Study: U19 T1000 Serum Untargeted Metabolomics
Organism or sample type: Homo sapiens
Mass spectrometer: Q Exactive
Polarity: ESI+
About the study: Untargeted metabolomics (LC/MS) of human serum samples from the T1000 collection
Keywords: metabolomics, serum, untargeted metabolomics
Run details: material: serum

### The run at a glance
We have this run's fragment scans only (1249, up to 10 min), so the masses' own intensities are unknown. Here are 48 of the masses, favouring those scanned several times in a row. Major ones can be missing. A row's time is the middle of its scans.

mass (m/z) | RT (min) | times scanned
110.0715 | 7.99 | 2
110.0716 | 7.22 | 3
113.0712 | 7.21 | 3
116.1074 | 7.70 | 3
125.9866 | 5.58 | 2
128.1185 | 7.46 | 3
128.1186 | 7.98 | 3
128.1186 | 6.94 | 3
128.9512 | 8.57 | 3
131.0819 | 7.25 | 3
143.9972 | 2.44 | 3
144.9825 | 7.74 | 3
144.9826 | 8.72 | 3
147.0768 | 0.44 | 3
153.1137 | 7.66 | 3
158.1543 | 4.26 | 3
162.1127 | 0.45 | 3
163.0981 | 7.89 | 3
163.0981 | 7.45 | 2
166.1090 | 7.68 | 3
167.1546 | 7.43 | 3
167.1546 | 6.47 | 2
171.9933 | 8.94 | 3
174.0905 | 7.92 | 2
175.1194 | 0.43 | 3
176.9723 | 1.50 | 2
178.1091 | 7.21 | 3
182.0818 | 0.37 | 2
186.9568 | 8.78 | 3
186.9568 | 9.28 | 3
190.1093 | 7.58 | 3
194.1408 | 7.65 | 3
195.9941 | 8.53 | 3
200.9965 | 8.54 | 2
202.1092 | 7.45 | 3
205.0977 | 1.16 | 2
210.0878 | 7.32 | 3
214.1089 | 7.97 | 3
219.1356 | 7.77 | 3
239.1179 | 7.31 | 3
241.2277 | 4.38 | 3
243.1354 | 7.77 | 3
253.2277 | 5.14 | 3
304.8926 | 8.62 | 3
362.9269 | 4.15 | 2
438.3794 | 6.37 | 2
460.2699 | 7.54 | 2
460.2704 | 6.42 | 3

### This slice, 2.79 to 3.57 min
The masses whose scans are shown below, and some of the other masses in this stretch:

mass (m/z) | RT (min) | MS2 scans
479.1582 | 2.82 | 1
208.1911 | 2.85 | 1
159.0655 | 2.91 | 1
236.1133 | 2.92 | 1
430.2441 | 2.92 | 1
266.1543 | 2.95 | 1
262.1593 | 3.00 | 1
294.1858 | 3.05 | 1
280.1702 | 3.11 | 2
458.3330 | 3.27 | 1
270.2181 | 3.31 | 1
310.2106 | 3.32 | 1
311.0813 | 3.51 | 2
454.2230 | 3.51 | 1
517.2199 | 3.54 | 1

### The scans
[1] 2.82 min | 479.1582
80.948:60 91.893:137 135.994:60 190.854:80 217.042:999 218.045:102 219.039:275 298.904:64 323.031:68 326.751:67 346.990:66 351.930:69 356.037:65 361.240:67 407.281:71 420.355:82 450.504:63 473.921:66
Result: Tentative formulas, best first: C22H28N2O8P+ 0.08.

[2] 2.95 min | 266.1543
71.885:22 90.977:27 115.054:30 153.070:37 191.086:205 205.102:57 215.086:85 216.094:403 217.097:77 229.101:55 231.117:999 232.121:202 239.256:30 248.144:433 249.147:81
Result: [M+H]+ of C18H19NO; a weak lead is NCCC=C1c2ccccc2CC(O)c2ccccc21 or something close to it. Class: Dibenzocycloheptenes.
Fragment ions: 191.086 C15H11+ (loss of C3H9NO); 205.102 C16H13+ (loss of C2H7NO); 216.094 C17H12+•; 231.117 C18H15+ (loss of H2O + NH3); 248.144 C18H18N+ (loss of H2O)
Ranked candidates for C18H19NO [M+H]+: NCCC=C1c2ccccc2CC(O)c2ccccc21, p=0.40; CC(CN)C1(O)c2ccccc2C=Cc2ccccc21, p=0.04; NCCCC1(O)c2ccccc2C=Cc2ccccc21 (in silico), p=0.04; other, p=0.52

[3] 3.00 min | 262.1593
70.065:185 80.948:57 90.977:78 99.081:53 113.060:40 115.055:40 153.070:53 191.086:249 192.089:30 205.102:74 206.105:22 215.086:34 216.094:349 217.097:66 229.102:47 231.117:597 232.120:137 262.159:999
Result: [M+H]+ of C19H19N; a weak lead is Norcyclobenzaprine, CNCCC=C1c2ccccc2C=Cc2ccccc21 or something close to it.
Fragment ions: 70.065 C4H8N+; 115.055 C9H7+; 153.070 C12H9+; 191.086 C15H11+ (loss of C4H9N); 205.102 C16H13+ (loss of C3H7N); 216.094 C17H12+•; 231.117 C18H15+ (loss of CH5N); 262.159 C19H20N+ precursor
Ranked candidates for C19H19N [M+H]+: Norcyclobenzaprine, CNCCC=C1c2ccccc2C=Cc2ccccc21, p=0.24; CNCCC=C1C=c2ccccc2=Cc2ccccc21, p=0.10; CNCC=CC12CC(c3ccccc31)c1ccccc12, p=0.06; other, p=0.60

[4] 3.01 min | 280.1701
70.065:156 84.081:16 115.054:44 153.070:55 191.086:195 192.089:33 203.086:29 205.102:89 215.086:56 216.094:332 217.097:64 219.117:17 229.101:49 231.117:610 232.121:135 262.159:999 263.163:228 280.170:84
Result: [M+H]+ of C19H21NO, probably E-10-Hydroxynortriptyline, CNCCC=C1c2ccccc2CC(O)c2ccccc21.
Fragment ions: 70.065 C4H8N+; 115.054 C9H7+; 153.070 C12H9+; 191.086 C15H11+ (loss of C4H11NO); 205.102 C16H13+ (loss of C3H9NO); 216.094 C17H12+•; 231.117 C18H15+; 262.159 C19H20N+ (loss of H2O); 280.170 C19H22NO+ precursor
Ranked candidates for C19H21NO [M+H]+: E-10-Hydroxynortriptyline, CNCCC=C1c2ccccc2CC(O)c2ccccc21, p=0.77; other, p=0.23

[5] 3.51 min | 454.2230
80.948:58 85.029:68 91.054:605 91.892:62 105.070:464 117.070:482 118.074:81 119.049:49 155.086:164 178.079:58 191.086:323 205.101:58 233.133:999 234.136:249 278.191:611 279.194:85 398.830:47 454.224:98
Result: [M+H]+ of C26H31NO6, probably C[N+](C)(CCC=C1c2ccccc2CCc2ccccc21)C1OC(C(=O)[O-])C(O)C(O)C1O.
Fragment ions: 85.029 C4H5O2+; 91.054 C7H7+ benzyl/tropylium; 105.070 C8H9+; 117.070 C9H9+; 119.049 C8H7O+; 155.086 C12H11+; 191.086 C15H11+; 205.101 C16H13+ (piece *C=C1c2ccccc2CCc2ccccc21); 233.133 C18H17+ (piece *CCC=C1c2ccccc2CCc2ccccc21); 278.191 C20H24N+; 454.224 C26H32NO6+ precursor
Ranked candidates for C26H31NO6 [M+H]+: C[N+](C)(CCC=C1c2ccccc2CCc2ccccc21)C1OC(C(=O)[O-])C(O)C(O)C1O, p=0.75; other, p=0.25

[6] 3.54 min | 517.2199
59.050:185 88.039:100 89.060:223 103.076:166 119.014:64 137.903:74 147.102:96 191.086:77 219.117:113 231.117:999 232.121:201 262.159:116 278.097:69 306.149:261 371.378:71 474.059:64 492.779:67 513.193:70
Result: Fragments with one fitting formula: 147.102 C7H15O3+, 103.076 C5H11O2+, 89.060 C4H9O2+, 88.039 C3H6NO2+, 59.050 C3H7O+. Tentative formulas, best first: C26H33N2O9+ 0.08.

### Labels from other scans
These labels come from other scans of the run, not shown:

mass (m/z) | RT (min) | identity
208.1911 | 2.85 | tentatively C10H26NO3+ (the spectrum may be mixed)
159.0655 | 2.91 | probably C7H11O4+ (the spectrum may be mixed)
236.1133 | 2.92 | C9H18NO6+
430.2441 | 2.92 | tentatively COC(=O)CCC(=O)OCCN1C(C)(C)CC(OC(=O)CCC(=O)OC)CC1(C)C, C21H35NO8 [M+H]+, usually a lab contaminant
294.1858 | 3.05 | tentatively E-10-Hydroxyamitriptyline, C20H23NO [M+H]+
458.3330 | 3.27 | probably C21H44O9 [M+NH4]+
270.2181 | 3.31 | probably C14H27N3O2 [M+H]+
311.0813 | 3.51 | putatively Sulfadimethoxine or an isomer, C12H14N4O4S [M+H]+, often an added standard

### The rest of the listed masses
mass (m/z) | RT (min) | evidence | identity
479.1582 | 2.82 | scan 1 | unknown
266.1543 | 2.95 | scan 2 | tentatively NCCC=C1c2ccccc2CC(O)c2ccccc21 or an isomer, C18H19NO [M+H]+
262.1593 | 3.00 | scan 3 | tentatively Norcyclobenzaprine or an isomer, C19H19N [M+H]+
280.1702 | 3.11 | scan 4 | likely E-10-Hydroxynortriptyline, C19H21NO [M+H]+
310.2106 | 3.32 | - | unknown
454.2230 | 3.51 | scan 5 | likely C[N+](C)(CCC=C1c2ccccc2CCc2ccccc21)C1OC(C(=O)[O-])C(O)C(O)C1O, C26H31NO6 [M+H]+
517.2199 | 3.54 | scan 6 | unknown